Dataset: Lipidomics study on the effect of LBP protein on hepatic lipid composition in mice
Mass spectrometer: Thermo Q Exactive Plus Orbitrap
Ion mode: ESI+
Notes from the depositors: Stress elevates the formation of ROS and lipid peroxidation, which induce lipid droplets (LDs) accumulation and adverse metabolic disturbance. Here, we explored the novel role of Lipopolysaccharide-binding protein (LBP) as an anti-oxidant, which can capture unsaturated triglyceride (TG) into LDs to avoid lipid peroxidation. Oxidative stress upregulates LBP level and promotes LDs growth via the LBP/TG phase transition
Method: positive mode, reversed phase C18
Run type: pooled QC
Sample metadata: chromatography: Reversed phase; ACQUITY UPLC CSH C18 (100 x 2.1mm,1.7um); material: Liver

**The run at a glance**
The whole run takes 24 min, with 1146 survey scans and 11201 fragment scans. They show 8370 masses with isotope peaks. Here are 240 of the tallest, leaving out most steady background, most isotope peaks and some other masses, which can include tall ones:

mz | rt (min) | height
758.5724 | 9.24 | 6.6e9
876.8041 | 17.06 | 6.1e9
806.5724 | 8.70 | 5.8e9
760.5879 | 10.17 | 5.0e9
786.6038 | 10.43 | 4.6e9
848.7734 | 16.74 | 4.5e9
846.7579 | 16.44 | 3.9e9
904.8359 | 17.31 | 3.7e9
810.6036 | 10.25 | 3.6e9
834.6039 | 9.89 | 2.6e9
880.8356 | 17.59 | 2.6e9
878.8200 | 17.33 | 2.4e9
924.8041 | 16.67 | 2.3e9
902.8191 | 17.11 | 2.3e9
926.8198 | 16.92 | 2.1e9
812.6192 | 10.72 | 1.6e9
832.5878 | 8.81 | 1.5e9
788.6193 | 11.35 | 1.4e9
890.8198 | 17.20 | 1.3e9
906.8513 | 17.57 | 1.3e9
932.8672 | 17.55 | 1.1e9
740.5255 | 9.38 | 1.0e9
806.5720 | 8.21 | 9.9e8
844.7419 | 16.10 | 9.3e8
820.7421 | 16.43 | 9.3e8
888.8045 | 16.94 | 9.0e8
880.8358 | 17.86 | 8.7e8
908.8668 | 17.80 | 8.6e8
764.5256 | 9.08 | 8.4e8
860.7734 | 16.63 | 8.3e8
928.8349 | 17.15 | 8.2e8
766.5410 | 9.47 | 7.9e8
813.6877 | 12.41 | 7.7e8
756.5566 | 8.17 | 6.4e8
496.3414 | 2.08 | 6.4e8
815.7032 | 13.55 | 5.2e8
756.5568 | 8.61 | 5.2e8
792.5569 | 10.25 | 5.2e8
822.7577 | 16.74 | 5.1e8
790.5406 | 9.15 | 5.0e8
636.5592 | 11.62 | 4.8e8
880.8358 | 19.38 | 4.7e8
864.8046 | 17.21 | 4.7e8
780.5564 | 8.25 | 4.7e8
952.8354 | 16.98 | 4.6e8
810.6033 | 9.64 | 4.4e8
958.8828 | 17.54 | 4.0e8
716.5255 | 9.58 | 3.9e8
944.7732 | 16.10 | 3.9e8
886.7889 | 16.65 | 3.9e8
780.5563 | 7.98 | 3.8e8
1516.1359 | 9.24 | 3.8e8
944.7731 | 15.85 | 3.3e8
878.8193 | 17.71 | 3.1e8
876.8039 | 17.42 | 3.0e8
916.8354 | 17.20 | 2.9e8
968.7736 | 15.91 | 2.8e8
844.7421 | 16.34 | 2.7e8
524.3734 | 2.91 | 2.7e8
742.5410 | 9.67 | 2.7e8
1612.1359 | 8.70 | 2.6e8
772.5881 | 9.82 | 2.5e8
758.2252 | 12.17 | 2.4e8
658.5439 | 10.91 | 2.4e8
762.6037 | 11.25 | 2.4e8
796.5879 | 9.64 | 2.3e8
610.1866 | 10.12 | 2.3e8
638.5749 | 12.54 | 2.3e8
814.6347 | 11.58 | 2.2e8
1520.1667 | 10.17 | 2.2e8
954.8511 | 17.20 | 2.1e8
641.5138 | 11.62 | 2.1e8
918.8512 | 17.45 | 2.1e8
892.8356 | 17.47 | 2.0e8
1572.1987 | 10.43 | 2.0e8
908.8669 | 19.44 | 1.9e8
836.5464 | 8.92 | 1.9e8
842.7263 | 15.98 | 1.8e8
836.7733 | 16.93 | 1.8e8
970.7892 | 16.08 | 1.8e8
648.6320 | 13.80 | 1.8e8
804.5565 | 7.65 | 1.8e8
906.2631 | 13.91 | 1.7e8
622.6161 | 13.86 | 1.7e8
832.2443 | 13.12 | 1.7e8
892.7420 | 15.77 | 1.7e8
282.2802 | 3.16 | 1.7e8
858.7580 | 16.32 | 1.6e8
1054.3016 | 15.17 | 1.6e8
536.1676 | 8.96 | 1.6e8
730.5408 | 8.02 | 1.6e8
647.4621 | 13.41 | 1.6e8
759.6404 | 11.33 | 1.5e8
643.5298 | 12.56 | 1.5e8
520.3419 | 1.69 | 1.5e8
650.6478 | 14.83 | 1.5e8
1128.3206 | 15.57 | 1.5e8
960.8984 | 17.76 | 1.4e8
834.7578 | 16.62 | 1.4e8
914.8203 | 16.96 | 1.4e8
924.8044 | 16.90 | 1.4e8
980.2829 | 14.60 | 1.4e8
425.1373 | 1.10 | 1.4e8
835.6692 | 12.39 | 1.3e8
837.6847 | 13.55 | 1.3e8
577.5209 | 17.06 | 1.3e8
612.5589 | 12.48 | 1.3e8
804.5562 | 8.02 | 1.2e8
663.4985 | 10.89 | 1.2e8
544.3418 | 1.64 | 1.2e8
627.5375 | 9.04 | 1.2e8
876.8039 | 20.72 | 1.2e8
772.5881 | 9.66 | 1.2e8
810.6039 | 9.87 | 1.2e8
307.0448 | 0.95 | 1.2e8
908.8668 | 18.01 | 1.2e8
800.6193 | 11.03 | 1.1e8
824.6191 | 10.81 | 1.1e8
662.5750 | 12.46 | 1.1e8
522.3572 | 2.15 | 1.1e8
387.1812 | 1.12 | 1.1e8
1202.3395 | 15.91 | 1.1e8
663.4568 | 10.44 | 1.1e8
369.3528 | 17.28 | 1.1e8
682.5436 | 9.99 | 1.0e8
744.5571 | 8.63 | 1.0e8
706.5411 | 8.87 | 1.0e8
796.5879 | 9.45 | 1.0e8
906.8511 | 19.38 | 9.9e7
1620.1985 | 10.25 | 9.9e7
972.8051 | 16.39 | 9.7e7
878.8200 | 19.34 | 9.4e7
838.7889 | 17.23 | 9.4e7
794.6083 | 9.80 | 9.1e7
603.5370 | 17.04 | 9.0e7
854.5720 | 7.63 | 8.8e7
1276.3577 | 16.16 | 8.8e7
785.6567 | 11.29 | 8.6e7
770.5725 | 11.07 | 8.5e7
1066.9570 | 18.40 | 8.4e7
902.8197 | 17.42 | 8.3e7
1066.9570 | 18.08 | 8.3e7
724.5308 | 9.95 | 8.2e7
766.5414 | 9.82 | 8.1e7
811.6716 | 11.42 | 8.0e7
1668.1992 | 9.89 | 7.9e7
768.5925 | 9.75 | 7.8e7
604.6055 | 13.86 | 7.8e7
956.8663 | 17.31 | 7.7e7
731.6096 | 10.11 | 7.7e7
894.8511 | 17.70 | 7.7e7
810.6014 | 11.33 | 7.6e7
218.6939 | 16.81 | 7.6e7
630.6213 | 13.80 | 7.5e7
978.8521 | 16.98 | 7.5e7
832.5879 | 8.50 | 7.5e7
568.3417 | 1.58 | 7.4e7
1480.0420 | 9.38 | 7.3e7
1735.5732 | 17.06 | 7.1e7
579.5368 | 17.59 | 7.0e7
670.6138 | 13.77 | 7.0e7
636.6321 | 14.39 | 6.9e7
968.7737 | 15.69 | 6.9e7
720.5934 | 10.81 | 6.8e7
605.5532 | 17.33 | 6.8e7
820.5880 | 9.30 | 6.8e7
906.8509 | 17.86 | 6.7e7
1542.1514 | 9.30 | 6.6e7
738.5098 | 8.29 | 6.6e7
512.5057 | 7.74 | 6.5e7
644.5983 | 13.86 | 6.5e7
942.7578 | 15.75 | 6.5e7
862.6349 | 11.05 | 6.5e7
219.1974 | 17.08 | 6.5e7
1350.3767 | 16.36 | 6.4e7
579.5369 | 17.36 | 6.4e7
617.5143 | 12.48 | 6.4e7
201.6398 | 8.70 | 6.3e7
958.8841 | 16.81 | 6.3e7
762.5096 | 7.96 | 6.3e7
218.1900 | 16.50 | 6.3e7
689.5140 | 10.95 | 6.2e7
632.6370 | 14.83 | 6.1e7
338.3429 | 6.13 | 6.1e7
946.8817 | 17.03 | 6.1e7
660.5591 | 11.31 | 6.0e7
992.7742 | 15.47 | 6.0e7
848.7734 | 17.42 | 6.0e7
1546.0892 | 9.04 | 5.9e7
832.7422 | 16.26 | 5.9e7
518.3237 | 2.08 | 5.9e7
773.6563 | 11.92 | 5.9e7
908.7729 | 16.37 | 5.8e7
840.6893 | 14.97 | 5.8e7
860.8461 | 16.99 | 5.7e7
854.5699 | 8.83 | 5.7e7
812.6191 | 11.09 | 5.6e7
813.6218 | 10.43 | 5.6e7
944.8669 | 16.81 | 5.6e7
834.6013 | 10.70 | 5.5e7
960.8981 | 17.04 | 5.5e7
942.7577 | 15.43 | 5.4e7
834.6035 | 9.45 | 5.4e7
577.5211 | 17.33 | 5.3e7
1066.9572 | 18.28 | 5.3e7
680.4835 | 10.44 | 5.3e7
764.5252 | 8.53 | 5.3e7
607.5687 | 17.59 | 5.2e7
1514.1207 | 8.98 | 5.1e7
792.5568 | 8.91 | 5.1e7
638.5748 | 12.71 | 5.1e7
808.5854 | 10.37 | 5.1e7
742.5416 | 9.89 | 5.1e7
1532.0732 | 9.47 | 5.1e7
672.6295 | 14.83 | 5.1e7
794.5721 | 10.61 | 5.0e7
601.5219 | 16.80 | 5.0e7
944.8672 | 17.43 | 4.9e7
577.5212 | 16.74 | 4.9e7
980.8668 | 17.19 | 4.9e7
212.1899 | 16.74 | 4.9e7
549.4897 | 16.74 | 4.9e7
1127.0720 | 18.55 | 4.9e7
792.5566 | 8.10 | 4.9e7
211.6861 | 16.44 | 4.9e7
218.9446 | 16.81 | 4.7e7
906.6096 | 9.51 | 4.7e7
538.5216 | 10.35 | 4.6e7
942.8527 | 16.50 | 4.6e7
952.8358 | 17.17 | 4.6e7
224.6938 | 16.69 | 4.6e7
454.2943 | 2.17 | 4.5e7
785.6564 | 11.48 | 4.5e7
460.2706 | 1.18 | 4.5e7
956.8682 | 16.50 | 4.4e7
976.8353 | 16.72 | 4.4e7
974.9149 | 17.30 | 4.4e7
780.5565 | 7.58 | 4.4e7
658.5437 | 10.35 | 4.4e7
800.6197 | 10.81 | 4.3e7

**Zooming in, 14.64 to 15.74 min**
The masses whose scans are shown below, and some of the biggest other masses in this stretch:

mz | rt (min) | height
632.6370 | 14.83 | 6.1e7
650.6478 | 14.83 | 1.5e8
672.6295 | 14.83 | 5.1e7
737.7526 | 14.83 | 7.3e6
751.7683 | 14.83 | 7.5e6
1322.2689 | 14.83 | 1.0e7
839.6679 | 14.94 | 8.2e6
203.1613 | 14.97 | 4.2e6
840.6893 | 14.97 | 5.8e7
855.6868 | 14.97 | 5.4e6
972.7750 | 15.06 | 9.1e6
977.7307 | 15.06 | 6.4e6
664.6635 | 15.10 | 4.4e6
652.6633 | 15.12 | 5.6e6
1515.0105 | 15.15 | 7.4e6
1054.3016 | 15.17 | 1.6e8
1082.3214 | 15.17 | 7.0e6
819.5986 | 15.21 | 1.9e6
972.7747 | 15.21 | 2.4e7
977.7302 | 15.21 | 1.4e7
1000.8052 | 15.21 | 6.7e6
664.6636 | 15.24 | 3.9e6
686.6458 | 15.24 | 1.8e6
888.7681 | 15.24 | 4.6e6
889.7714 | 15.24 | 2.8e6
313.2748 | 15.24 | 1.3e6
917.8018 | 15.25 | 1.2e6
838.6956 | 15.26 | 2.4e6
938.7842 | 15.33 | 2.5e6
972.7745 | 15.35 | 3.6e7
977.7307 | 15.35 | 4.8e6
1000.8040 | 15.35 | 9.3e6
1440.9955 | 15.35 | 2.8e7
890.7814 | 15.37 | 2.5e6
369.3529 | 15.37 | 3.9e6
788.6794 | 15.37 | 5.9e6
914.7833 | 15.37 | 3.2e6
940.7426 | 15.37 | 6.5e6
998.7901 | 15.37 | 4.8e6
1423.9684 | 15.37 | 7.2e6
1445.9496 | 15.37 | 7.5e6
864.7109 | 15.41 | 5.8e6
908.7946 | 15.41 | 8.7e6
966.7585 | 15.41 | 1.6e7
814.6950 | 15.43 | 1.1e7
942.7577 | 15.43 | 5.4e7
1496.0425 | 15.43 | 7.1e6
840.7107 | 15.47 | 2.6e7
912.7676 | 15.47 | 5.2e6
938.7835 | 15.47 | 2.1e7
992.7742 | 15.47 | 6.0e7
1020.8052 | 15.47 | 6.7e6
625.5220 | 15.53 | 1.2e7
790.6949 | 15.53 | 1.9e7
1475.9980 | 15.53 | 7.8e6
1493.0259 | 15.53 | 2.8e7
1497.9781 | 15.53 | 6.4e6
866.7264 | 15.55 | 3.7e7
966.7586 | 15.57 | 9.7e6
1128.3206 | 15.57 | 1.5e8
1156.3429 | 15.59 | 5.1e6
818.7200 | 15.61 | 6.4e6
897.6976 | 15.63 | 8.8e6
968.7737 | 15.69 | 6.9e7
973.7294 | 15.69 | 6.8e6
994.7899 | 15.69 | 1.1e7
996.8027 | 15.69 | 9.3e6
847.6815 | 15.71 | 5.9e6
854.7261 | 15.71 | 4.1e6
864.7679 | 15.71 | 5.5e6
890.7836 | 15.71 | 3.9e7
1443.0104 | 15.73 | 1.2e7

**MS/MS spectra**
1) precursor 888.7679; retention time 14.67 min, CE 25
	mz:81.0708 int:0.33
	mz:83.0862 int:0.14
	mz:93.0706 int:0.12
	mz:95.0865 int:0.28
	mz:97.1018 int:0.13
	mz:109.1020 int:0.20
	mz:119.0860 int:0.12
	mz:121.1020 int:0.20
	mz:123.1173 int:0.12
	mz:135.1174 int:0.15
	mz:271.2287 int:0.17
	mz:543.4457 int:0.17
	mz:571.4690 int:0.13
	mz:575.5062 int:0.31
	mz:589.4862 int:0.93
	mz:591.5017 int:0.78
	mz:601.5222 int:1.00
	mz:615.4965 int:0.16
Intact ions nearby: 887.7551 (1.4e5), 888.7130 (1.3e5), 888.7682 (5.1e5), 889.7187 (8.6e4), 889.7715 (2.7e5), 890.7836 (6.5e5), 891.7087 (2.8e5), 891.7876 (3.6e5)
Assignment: C55H102NO7+; most likely C55H98O7 as [M+NH4]+. No structure assigned. (p = 0.95). Likely class: Glycerolipids.
Fragment ions: 601.5222 = C39H69O4+; 591.5017 = C37H67O5+; 589.4862 = C37H65O5+; 575.5062 = C37H67O4+; 543.4457 = C35H59O4+; 271.2287 = C16H31O3+; 135.1174 = C10H15+; 123.1173 = C9H15+; 121.1020 = C9H13+; 119.0860 = C9H11+; 109.1020 = C8H13+; 97.1018 = C7H13+; 95.0865 = C7H11+; 93.0706 = C7H9+; 83.0862 = C6H11+; 81.0708 = C6H9+

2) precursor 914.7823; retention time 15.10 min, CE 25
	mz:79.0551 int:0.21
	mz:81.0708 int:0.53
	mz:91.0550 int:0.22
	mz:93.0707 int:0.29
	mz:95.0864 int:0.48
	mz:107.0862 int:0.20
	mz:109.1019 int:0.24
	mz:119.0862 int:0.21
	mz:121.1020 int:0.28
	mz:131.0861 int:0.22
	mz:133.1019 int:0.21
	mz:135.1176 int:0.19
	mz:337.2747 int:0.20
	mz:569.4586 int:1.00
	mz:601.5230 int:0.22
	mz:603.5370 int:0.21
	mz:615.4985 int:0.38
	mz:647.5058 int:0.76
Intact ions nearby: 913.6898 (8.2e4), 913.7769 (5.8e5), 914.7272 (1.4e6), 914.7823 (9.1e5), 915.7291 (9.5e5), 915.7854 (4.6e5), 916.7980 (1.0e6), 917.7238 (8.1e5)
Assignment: C57H104NO7+; most likely C57H100O7 as [M+NH4]+. No structure assigned. (p = 0.88) Likely class: Glycerolipids. This scan alone may not settle the call. The spectrum may be mixed.
Fragment ions: 603.5370 = C39H71O4+; 601.5230 = C39H69O4+; 569.4586 = C37H61O4+; 135.1176 = C10H15+; 133.1019 = C10H13+; 131.0861 = C10H11+; 121.1020 = C9H13+; 119.0862 = C9H11+; 109.1019 = C8H13+; 107.0862 = C8H11+; 95.0864 = C7H11+; 93.0707 = C7H9+; 91.0550 = C7H7+; 81.0708 = C6H9+; 79.0551 = C6H7+

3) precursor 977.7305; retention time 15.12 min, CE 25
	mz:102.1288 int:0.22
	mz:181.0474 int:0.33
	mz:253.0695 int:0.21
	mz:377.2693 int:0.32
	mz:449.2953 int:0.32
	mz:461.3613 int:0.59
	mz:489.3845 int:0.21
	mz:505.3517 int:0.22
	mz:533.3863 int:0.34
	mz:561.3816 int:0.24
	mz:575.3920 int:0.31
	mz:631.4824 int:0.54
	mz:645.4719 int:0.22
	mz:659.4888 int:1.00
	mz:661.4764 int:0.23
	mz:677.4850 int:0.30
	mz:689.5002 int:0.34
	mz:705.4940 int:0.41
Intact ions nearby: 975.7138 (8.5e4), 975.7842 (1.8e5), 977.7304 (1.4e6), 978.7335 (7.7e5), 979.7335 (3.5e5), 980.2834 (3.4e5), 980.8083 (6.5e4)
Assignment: By mass alone: 102.1288 C6H16N+. No formula scored well. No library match.

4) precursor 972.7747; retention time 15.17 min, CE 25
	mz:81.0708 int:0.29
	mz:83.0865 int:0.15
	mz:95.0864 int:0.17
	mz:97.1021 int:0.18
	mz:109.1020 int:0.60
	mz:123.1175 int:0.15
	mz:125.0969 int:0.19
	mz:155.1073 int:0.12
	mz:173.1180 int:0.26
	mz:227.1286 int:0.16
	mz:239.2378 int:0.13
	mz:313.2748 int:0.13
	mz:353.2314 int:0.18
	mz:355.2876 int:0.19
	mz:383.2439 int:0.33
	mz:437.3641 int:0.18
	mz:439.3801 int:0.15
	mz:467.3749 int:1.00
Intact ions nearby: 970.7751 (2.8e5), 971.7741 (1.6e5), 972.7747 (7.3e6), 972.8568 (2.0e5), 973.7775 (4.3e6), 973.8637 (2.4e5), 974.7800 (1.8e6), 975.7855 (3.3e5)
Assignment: By mass alone: 125.0969 C8H13O+, 123.1175 C9H15+, 109.1020 C8H13+, 97.1021 C7H13+, 95.0864 C7H11+, 83.0865 C6H11+, 81.0708 C6H9+. No formula scored well. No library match.

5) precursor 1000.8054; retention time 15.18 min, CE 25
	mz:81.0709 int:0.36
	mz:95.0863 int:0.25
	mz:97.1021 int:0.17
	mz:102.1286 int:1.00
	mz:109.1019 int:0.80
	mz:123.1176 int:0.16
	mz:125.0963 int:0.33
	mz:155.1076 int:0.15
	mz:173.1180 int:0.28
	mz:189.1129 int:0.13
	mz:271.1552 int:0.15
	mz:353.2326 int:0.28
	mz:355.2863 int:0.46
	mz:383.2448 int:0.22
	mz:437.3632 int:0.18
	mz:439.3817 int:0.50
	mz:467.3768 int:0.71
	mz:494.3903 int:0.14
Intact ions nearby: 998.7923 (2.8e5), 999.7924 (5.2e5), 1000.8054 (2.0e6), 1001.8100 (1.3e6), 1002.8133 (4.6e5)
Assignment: By mass alone: 123.1176 C9H15+, 109.1019 C8H13+, 102.1286 C6H16N+, 97.1021 C7H13+, 95.0863 C7H11+, 81.0709 C6H9+. No formula scored well. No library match.

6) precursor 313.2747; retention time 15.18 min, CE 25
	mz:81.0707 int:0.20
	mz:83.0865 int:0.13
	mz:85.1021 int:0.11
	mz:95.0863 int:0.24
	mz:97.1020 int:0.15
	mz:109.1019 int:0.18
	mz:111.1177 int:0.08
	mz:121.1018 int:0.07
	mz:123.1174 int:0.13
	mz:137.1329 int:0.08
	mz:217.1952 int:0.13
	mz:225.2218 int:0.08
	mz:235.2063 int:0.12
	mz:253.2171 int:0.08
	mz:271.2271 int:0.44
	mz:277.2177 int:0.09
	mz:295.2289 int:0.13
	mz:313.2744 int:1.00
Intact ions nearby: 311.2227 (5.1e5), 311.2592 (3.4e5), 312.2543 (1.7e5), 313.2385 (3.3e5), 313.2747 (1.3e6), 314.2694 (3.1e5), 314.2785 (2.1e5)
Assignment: Ion formula C19H37O3+; adduct and structure open. (p = 0.99).
Fragment ions: 313.2744 = C19H37O3+ precursor; 137.1329 = C10H17+; 123.1174 = C9H15+; 121.1018 = C9H13+; 111.1177 = C8H15+; 109.1019 = C8H13+; 97.1020 = C7H13+; 95.0863 = C7H11+; 85.1021 = C6H13+; 83.0865 = C6H11+; 81.0707 = C6H9+

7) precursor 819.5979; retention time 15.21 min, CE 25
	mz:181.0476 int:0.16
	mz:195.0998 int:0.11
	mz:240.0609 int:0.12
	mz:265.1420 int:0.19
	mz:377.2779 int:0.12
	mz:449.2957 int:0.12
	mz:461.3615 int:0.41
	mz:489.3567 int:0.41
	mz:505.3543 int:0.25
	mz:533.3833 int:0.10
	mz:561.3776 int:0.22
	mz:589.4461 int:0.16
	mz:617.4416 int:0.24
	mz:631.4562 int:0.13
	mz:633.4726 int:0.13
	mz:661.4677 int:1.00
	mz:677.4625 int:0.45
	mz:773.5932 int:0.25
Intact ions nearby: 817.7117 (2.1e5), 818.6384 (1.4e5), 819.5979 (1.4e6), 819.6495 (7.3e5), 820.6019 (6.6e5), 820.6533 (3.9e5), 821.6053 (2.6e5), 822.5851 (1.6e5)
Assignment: Neutral losses: CH2O2 to 773.5932. No formula scored well. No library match.

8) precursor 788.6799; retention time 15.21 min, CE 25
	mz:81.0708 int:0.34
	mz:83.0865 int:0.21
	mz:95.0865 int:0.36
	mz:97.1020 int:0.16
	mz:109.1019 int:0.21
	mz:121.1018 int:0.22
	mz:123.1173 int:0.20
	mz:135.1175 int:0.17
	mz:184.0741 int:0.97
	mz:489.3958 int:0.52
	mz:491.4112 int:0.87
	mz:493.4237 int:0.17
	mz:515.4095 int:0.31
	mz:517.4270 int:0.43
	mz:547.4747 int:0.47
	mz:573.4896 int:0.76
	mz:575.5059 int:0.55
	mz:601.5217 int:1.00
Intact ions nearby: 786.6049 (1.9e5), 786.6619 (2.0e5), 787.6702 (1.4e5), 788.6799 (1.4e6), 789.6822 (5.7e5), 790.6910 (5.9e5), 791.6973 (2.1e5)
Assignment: Level 3: TG 46:4 | C49H86O6 | [M+NH4]+. Sum composition; the individual chains are not resolved.
Fragment ions: 601.5217 = C39H69O4+; 575.5059 = C37H67O4+; 547.4747 = C35H63O4+; 517.4270 = C33H57O4+; 489.3958 = C31H53O4+; 135.1175 = C10H15+; 123.1173 = C9H15+; 121.1018 = C9H13+; 109.1019 = C8H13+; 97.1020 = C7H13+; 95.0865 = C7H11+; 83.0865 = C6H11+; 81.0708 = C6H9+

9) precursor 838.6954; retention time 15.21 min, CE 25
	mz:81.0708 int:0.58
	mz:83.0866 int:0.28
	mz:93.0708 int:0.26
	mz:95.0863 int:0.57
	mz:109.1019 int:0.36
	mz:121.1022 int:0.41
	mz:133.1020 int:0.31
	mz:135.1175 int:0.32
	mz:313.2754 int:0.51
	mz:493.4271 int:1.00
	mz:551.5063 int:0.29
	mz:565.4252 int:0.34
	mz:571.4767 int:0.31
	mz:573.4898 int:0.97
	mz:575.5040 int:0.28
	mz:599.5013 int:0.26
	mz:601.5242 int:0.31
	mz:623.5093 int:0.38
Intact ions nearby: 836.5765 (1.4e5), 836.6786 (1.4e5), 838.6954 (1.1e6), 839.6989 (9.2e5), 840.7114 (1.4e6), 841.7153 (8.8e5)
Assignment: C53H92NO6+; most likely C53H88O6 as [M+NH4]+. No structure assigned. (p = 0.96). Likely class: Glycerolipids.
Fragment ions: 623.5093 = C41H67O4+; 601.5242 = C39H69O4+; 573.4898 = C37H65O4+; 571.4767 = C37H63O4+; 551.5063 = C35H67O4+; 493.4271 = C31H57O4+; 313.2754 = C19H37O3+; 135.1175 = C10H15+; 133.1020 = C10H13+; 121.1022 = C9H13+; 109.1019 = C8H13+; 95.0863 = C7H11+; 93.0708 = C7H9+; 83.0866 = C6H11+; 81.0708 = C6H9+

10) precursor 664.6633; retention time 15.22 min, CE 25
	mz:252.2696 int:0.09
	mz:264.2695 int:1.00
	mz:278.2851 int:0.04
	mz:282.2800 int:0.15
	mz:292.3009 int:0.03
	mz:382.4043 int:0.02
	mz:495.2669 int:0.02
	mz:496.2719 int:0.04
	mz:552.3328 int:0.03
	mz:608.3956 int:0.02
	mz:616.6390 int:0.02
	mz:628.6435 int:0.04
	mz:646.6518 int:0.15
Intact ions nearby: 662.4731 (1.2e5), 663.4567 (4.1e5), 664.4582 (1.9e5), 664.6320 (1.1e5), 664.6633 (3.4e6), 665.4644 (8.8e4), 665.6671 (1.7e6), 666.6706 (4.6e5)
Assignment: [M+H]+ of Cer 18:1;O2/25:0, C43H85NO3 (rule-based lipid annotation).
Fragment ions: 628.6435 = C43H82NO+ (loss of 2 H2O); 252.2696 = C17H34N+

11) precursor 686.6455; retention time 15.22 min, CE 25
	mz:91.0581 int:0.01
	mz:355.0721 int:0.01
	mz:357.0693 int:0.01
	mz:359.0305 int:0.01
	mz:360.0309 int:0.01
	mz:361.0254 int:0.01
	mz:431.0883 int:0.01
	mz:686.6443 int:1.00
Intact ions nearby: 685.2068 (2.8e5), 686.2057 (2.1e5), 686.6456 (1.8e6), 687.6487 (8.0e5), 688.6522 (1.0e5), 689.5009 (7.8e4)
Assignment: Appears at about the same time as scan 10, and the two masses fit one molecule, C43H85NO3, as [M+H]+ there and [M+Na]+ here. The ion is then C43H85NNaO3+.

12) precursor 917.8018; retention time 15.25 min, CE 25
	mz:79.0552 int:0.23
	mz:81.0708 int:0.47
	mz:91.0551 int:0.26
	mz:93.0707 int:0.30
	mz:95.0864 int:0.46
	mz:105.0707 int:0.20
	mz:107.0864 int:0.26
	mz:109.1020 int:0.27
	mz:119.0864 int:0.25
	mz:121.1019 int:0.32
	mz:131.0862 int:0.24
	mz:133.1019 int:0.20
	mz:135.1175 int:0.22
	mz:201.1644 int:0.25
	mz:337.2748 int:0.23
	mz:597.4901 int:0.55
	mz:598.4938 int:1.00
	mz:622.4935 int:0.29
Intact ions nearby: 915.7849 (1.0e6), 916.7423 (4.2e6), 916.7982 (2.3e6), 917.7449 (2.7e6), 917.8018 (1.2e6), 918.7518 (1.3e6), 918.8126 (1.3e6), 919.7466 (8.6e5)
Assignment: Tentative composition C57H106NO7+. The selected precursor is its M+1 isotope peak. (p = 0.85) The spectrum may be mixed.

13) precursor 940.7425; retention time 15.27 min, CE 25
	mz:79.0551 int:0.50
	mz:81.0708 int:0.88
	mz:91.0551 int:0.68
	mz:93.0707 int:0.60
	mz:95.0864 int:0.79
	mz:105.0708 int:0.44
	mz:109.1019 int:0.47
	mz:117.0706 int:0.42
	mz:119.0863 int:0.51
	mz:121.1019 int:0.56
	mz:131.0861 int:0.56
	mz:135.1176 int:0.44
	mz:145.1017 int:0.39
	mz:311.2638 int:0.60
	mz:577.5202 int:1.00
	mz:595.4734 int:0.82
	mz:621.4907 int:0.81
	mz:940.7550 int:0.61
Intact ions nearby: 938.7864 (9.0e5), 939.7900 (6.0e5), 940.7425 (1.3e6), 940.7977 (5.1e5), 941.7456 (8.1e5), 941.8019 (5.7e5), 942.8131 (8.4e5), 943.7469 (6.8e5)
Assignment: Ion formula C61H98NO6+; adduct and structure open. (p = 1.00). Likely class: Glycerolipids.
Fragment ions: 940.7550 = C61H98NO6+ precursor; 621.4907 = C41H65O4+; 311.2638 = C22H33N+•; 145.1017 = C11H13+; 135.1176 = C10H15+; 131.0861 = C10H11+; 121.1019 = C9H13+; 119.0863 = C9H11+; 117.0706 = C9H9+; 109.1019 = C8H13+; 105.0708 = C8H9+; 95.0864 = C7H11+; 93.0707 = C7H9+; 91.0551 = C7H7+; 81.0708 = C6H9+; 79.0551 = C6H7+

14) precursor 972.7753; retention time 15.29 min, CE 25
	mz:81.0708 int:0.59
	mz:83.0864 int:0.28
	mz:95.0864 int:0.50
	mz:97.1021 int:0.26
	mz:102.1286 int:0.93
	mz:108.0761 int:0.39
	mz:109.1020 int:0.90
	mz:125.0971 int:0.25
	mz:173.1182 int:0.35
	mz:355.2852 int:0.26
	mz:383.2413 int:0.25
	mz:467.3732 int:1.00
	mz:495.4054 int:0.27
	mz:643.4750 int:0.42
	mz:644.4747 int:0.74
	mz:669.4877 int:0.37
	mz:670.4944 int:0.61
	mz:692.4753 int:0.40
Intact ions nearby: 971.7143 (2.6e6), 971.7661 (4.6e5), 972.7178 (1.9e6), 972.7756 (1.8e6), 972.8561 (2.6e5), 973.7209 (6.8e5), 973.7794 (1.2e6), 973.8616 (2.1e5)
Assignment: By mass alone: 125.0971 C8H13O+, 109.1020 C8H13+, 102.1286 C6H16N+, 97.1021 C7H13+, 95.0864 C7H11+, 83.0864 C6H11+, 81.0708 C6H9+. No formula scored well. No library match. The spectrum may be mixed.

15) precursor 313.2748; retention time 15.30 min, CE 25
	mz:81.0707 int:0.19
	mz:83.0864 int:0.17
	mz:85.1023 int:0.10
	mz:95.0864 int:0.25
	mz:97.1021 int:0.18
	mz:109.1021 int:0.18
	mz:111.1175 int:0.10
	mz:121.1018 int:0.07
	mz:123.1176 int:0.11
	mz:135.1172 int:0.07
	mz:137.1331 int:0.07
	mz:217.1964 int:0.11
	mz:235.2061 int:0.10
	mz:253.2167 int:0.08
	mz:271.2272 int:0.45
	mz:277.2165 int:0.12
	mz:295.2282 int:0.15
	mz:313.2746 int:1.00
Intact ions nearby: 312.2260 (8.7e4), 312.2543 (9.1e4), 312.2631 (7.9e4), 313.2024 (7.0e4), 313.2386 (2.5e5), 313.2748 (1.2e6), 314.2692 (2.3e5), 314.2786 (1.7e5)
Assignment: Ion formula C19H37O3+; adduct and structure open. Possibly formed in the source. (p = 0.99).
Fragment ions: 313.2746 = C19H37O3+ precursor; 217.1964 = C16H25+; 137.1331 = C10H17+; 135.1172 = C10H15+; 123.1176 = C9H15+; 121.1018 = C9H13+; 111.1175 = C8H15+; 109.1021 = C8H13+; 97.1021 = C7H13+; 95.0864 = C7H11+; 85.1023 = C6H13+; 83.0864 = C6H11+; 81.0707 = C6H9+

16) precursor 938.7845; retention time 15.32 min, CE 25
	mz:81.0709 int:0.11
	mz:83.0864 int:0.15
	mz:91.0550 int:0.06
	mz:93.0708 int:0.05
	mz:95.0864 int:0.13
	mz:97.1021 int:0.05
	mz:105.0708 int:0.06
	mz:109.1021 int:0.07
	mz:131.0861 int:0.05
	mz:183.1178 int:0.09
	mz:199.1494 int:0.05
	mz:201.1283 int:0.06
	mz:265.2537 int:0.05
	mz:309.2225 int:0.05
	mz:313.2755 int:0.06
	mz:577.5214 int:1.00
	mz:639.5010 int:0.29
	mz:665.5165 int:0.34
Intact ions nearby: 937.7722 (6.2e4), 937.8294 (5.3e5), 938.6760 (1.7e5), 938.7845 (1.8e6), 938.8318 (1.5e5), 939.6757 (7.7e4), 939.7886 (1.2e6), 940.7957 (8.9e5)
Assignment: Tentative composition C57H105NNaO7+. This ion alone may not settle the call. (p = 0.53).
Fragment ions: 665.5165 = C41H70NaO5+; 639.5010 = C39H68NaO5+; 313.2755 = C19H37O3+; 265.2537 = C18H33O+; 201.1283 = C14H17O+; 199.1494 = C15H19+; 183.1178 = C14H15+; 131.0861 = C10H11+; 109.1021 = C8H13+; 105.0708 = C8H9+; 97.1021 = C7H13+; 95.0864 = C7H11+; 93.0708 = C7H9+; 91.0550 = C7H7+; 83.0864 = C6H11+; 81.0709 = C6H9+

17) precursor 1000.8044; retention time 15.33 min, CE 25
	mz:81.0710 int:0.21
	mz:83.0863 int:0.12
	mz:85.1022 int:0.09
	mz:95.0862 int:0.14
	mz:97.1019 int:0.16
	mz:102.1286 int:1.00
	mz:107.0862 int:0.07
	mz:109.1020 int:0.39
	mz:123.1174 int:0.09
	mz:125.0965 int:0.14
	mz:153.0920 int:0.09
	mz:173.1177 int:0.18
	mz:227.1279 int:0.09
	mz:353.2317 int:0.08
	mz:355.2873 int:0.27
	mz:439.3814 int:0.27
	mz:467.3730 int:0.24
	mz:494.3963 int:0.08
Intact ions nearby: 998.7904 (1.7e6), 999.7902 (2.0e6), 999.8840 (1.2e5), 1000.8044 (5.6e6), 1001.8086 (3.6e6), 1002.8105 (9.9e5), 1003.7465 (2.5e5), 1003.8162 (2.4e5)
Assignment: By mass alone: 123.1174 C9H15+, 109.1020 C8H13+, 107.0862 C8H11+, 102.1286 C6H16N+, 97.1019 C7H13+, 95.0862 C7H11+, 85.1022 C6H13+, 83.0863 C6H11+, 81.0710 C6H9+. No formula scored well. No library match.

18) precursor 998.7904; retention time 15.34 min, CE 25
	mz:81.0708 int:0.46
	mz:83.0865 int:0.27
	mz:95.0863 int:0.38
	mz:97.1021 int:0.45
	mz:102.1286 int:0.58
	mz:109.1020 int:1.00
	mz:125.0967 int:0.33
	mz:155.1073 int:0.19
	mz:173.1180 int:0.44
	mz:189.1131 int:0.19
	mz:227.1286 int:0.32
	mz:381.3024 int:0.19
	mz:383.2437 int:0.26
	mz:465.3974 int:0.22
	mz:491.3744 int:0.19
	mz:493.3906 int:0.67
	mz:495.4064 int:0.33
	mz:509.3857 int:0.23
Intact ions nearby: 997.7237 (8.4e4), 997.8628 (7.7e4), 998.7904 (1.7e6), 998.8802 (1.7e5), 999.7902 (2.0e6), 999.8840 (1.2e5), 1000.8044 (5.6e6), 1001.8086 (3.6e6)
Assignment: By mass alone: 109.1020 C8H13+, 102.1286 C6H16N+, 97.1021 C7H13+, 95.0863 C7H11+, 83.0865 C6H11+, 81.0708 C6H9+. No formula scored well. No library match.

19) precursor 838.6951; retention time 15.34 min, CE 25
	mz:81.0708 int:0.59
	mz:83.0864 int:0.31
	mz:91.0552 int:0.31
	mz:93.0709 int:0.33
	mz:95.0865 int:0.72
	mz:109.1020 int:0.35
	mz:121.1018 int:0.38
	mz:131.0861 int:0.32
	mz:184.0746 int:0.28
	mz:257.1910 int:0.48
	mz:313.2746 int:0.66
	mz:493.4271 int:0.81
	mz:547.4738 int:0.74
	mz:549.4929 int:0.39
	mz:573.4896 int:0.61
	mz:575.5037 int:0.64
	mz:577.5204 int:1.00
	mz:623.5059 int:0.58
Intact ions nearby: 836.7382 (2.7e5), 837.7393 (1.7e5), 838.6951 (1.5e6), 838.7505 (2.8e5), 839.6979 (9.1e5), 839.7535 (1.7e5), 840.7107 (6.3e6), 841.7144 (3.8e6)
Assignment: Tentative composition C53H92NO6+. (p = 0.76). Likely class: Glycerolipids.
Fragment ions: 623.5059 = C41H67O4+; 549.4929 = C35H65O4+; 493.4271 = C31H57O4+; 257.1910 = C18H25O+; 131.0861 = C10H11+; 121.1018 = C9H13+; 109.1020 = C8H13+; 95.0865 = C7H11+; 93.0709 = C7H9+; 91.0552 = C7H7+; 83.0864 = C6H11+; 81.0708 = C6H9+

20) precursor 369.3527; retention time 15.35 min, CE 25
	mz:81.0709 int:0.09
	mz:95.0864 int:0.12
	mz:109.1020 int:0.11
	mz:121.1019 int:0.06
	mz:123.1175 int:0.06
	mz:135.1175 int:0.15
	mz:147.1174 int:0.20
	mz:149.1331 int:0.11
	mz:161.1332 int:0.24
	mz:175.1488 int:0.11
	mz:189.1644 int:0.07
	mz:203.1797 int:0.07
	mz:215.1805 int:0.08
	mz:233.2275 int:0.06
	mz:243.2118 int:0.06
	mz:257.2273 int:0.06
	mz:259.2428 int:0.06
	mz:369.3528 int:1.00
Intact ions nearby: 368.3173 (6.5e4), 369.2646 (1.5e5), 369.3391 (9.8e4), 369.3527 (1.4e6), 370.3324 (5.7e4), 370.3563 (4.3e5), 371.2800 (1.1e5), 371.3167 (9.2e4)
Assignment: Ion formula C27H45+; adduct and structure open. (p = 1.00). Likely class: Steroids and steroid derivatives.
Fragment ions: 369.3528 = C27H45+ precursor; 257.2273 = C19H29+; 243.2118 = C18H27+; 233.2275 = C17H29+; 215.1805 = C16H23+; 189.1644 = C14H21+; 175.1488 = C13H19+; 161.1332 = C12H17+; 149.1331 = C11H17+; 147.1174 = C11H15+; 135.1175 = C10H15+; 123.1175 = C9H15+; 121.1019 = C9H13+; 109.1020 = C8H13+; 95.0864 = C7H11+; 81.0709 = C6H9+

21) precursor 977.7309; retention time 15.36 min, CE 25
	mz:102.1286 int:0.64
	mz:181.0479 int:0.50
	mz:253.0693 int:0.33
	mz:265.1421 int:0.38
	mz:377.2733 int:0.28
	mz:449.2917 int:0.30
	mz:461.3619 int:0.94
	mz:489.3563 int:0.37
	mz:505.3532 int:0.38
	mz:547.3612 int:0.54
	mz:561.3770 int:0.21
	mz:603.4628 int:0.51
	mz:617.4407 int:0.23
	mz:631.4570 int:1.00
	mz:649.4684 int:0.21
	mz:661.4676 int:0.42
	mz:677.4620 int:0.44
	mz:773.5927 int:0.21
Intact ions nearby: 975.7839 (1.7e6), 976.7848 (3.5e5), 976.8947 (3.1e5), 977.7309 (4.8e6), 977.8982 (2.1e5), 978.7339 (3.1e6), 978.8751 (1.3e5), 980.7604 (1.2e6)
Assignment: By mass alone: 102.1286 C6H16N+. No formula scored well. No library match.

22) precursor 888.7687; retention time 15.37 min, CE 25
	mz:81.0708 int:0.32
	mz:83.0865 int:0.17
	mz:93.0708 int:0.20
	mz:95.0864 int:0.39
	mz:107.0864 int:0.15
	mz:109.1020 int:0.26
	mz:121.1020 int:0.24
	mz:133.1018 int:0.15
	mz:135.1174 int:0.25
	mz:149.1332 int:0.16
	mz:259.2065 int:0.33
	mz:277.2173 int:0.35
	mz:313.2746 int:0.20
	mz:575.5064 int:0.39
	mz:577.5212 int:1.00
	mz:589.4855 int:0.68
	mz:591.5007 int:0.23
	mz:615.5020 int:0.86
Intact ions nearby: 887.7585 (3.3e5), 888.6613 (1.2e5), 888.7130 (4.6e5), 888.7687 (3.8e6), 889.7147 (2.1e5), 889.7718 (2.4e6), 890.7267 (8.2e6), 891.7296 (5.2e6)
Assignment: C55H102NO7+; most likely C55H98O7 as [M+NH4]+. No structure assigned. (p = 0.95). Likely class: Glycerolipids.
Fragment ions: 615.5020 = C39H67O5+; 591.5007 = C37H67O5+; 589.4855 = C37H65O5+; 577.5212 = C37H69O4+; 575.5064 = C37H67O4+; 277.2173 = C18H29O2+; 149.1332 = C11H17+; 135.1174 = C10H15+; 133.1018 = C10H13+; 121.1020 = C9H13+; 109.1020 = C8H13+; 107.0864 = C8H11+; 95.0864 = C7H11+; 93.0708 = C7H9+; 83.0865 = C6H11+; 81.0708 = C6H9+

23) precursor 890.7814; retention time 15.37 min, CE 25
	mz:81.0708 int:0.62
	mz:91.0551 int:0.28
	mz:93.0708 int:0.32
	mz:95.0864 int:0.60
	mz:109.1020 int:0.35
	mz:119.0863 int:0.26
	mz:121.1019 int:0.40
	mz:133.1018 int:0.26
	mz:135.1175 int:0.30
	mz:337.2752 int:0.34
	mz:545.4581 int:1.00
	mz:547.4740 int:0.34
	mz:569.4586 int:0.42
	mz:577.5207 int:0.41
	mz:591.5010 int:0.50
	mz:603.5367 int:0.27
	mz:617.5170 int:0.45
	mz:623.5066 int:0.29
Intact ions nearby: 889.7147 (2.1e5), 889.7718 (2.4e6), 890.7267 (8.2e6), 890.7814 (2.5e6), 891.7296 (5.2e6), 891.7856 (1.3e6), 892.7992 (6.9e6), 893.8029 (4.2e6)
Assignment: Ion formula C55H104NO7+; adduct and structure open. (p = 0.97) Likely class: Glycerolipids. This scan alone may not settle the call. The spectrum may be mixed.
Fragment ions: 617.5170 = C39H69O5+; 591.5010 = C37H67O5+; 337.2752 = C21H37O3+; 135.1175 = C10H15+; 133.1018 = C10H13+; 121.1019 = C9H13+; 119.0863 = C9H11+; 109.1020 = C8H13+; 95.0864 = C7H11+; 93.0708 = C7H9+; 91.0551 = C7H7+; 81.0708 = C6H9+

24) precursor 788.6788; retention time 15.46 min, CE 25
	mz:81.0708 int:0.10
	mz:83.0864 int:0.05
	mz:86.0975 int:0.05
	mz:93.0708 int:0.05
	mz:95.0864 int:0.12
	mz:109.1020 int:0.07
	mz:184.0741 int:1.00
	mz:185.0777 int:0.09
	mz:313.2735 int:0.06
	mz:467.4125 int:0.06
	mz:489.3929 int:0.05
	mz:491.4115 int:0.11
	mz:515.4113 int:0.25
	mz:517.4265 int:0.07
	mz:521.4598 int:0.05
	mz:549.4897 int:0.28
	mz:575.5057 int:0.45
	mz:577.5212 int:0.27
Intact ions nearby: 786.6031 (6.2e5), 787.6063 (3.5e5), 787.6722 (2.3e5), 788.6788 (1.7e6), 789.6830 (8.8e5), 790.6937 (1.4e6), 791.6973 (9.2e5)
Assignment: By mass alone: 109.1020 C8H13+, 95.0864 C7H11+, 81.0708 C6H9+. No formula scored well. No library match.

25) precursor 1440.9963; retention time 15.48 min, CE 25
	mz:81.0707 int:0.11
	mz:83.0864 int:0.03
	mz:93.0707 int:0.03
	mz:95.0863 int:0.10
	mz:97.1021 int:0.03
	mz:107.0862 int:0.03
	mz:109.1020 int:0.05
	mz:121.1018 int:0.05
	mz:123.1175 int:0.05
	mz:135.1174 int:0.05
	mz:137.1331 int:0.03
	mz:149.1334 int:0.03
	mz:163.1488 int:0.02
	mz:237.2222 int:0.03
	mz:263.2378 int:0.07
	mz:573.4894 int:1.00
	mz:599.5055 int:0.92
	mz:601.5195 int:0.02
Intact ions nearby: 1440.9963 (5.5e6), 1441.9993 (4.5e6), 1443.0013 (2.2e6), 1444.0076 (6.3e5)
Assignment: Tentative composition C79H144NO17P2+. Some main peaks are unassigned, so the spectrum may be mixed.

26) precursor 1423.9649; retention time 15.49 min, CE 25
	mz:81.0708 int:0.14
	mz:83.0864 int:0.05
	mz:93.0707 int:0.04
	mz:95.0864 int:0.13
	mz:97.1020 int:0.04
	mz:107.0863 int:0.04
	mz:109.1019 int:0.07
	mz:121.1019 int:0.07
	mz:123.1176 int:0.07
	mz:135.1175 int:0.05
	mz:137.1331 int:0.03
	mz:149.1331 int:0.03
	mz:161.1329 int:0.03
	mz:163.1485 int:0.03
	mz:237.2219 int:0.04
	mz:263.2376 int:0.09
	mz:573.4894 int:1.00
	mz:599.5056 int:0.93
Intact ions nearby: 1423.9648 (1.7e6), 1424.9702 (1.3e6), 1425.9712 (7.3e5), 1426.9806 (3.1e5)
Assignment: Elutes with scan 25, and together they fit one molecule, C79H140O17P2, as [M+NH4]+ there and [M+H]+ here. So this ion is probably C79H141O17P2+.

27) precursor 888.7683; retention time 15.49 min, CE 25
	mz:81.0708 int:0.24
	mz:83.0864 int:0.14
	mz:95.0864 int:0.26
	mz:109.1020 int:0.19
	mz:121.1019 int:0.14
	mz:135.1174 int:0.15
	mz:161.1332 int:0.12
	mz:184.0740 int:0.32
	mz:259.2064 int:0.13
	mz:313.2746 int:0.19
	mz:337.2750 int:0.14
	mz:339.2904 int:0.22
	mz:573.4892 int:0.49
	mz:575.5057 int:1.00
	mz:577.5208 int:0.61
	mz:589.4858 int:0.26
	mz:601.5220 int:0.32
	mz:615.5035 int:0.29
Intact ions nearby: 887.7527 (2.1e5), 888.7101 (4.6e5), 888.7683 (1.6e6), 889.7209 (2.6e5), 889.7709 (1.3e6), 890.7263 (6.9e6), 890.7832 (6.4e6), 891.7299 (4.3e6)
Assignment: By mass alone: 161.1332 C12H17+, 135.1174 C10H15+, 121.1019 C9H13+, 109.1020 C8H13+, 95.0864 C7H11+, 83.0864 C6H11+, 81.0708 C6H9+. No formula scored well. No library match.

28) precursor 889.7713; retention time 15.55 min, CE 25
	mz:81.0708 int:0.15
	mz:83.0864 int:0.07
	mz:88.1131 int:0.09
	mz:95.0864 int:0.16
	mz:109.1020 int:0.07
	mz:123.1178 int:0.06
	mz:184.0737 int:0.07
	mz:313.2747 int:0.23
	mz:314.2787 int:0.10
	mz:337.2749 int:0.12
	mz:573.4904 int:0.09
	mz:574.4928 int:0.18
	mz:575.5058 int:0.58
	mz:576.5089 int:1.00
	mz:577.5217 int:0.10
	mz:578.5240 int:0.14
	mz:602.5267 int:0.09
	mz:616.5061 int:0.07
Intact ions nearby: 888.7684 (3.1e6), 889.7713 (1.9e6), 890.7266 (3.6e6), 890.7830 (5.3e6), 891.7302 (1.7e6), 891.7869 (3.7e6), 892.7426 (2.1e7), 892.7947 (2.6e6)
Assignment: Ion formula C55H102NO7+; adduct and structure open. The selected precursor is its M+1 isotope peak.

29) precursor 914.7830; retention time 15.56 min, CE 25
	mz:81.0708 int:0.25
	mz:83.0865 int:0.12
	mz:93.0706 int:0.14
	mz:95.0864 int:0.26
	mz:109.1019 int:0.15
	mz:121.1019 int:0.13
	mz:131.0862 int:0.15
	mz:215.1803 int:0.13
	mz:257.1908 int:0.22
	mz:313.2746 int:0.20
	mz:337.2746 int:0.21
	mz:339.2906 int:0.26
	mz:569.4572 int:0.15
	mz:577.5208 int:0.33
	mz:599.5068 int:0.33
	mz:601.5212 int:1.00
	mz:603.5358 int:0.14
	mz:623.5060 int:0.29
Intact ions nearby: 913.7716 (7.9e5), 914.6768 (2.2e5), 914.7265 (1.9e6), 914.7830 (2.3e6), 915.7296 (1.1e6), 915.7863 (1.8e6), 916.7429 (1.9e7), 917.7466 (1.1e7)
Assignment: C57H104NO7+; most likely C57H100O7 as [M+NH4]+. No structure assigned. (p = 0.91). Likely class: Glycerolipids.
Fragment ions: 601.5212 = C39H69O4+; 599.5068 = C39H67O4+; 339.2906 = C21H39O3+; 215.1803 = C16H23+; 131.0862 = C10H11+; 121.1019 = C9H13+; 109.1019 = C8H13+; 95.0864 = C7H11+; 93.0706 = C7H9+; 83.0865 = C6H11+; 81.0708 = C6H9+

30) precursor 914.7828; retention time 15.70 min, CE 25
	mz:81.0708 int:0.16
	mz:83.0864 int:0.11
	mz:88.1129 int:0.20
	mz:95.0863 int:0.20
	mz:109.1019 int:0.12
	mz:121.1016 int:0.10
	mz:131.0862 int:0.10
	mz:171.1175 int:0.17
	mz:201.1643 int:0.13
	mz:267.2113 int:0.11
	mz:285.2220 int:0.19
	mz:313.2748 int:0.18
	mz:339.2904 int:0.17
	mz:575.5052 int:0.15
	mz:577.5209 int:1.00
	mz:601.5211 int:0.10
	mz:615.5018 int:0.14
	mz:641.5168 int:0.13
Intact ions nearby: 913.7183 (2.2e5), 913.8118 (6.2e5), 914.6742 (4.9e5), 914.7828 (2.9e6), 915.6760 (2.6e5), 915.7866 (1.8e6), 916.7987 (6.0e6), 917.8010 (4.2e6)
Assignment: Ion formula C55H105NNaO7+; adduct and structure open. This ion alone may not settle the call. (p = 0.92).
Fragment ions: 641.5168 = C39H70NaO5+; 615.5018 = C37H68NaO5+; 601.5211 = C37H70NaO4+; 577.5209 = C35H70NaO4+; 575.5052 = C35H68NaO4+; 339.2904 = C19H40NaO3+; 285.2220 = C18H30NaO+; 171.1175 = C13H15+; 131.0862 = C10H11+; 121.1016 = C9H13+; 109.1019 = C8H13+; 95.0863 = C7H11+; 88.1129 = C5H14N+; 83.0864 = C6H11+; 81.0708 = C6H9+

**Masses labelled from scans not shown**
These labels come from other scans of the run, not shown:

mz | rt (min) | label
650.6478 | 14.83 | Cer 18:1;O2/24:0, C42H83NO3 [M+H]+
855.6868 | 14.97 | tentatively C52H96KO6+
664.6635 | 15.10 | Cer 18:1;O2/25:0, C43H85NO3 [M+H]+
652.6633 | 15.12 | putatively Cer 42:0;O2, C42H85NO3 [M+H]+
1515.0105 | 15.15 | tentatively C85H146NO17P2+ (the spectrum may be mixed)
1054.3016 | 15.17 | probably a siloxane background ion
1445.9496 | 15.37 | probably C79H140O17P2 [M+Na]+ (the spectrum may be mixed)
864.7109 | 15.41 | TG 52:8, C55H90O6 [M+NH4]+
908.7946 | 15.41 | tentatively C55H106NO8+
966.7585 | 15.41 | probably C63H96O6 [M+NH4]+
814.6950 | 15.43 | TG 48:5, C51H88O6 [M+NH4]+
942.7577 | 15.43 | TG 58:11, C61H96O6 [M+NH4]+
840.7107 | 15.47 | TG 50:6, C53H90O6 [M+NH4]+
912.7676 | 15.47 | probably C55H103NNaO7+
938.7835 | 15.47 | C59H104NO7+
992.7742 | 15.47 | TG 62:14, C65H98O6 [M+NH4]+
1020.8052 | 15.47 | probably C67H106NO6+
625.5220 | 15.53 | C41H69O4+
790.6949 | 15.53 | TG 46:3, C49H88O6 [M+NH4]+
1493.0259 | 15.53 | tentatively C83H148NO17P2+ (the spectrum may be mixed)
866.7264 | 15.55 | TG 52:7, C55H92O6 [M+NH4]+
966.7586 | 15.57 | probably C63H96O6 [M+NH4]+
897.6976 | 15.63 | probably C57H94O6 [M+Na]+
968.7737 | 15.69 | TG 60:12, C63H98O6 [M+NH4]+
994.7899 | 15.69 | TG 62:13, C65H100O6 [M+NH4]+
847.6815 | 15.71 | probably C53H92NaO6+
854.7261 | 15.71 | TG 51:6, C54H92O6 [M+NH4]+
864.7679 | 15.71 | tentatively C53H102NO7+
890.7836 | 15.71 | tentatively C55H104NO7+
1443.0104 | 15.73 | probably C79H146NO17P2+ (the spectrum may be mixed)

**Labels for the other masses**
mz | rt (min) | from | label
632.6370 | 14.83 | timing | probably [M+H-H2O]+ of the molecule that gives 650.6478 (Cer 18:1;O2/24:0)
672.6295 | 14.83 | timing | probably [M+Na]+ of the molecule that gives 650.6478 (Cer 18:1;O2/24:0)
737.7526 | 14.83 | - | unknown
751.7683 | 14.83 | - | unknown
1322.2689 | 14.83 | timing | probably [2M+Na]+ of the molecule that gives 650.6478 (Cer 18:1;O2/24:0)
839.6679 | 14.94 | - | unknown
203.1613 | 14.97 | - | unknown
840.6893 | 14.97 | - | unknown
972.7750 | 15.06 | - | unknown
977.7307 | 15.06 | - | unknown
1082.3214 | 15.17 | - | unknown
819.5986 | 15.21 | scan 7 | unknown
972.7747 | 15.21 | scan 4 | unknown
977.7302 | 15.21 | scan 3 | unknown
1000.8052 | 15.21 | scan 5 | unknown
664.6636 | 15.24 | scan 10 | Cer 18:1;O2/25:0, C43H85NO3 [M+H]+
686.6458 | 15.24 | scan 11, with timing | probably [M+Na]+ of the molecule that gives 664.6636 (Cer 18:1;O2/25:0)
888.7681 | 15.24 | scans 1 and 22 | probably C55H98O7 [M+NH4]+
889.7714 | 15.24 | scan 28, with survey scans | probably an isotope peak of 888.7681
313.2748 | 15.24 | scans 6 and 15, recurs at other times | C19H37O3+ (perhaps background, or a peak's tail)
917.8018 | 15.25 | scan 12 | perhaps an isotope peak of C57H106NO7+
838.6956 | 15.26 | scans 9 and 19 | probably C53H88O6 [M+NH4]+
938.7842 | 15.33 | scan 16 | tentatively C57H105NNaO7+
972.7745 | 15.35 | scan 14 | unknown
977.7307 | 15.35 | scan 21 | unknown
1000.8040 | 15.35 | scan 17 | unknown
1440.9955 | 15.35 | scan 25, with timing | probably [M+NH4]+ of the molecule that gives 1445.9496 (C79H140O17P2)
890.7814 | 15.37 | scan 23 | probably C55H104NO7+ (the spectrum may be mixed)
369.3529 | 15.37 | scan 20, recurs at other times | C27H45+ (perhaps background, or a peak's tail)
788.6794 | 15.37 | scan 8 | TG 46:4, C49H86O6 [M+NH4]+
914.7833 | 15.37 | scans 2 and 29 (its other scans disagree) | probably C57H100O7 [M+NH4]+ (the spectrum may be mixed)
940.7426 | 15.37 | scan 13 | C61H98NO6+
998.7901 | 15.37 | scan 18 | unknown
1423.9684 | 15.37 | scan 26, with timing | probably [M+H]+ of the molecule that gives 1445.9496 (C79H140O17P2)
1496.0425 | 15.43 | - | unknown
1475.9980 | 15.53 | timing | probably [M+H]+ of the molecule that gives 1493.0259 (tentatively C83H144O17P2)
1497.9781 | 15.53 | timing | probably [M+Na]+ of the molecule that gives 1493.0259 (tentatively C83H144O17P2)
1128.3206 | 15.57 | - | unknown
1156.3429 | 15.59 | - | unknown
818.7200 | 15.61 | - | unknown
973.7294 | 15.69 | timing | probably [M+Na]+ of the molecule that gives 968.7737 (TG 60:12)
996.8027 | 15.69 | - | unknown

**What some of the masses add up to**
- At 14.83 min, 4 masses probably come from one molecule, Cer 18:1;O2/24:0 (C42H83NO3): 650.6478 [M+H]+, 672.6295 [M+Na]+, 632.6370 [M+H-H2O]+ and 1322.2689 [2M+Na]+.
- At 15.24 min, 2 masses probably come from one molecule, Cer 18:1;O2/25:0 (C43H85NO3): 664.6636 [M+H]+ and 686.6458 [M+Na]+.
- At 15.37 min, 3 masses probably come from one molecule, C79H140O17P2: 1445.9496 [M+Na]+, 1423.9684 [M+H]+ and 1440.9955 [M+NH4]+.
- At 15.53 min, 3 masses probably come from one molecule, C83H144O17P2: 1493.0259 [M+NH4]+, 1475.9980 [M+H]+ and 1497.9781 [M+Na]+.
- At 15.69 min, 2 masses probably come from one molecule, TG 60:12 (C63H98O6): 968.7737 [M+NH4]+ and 973.7294 [M+Na]+.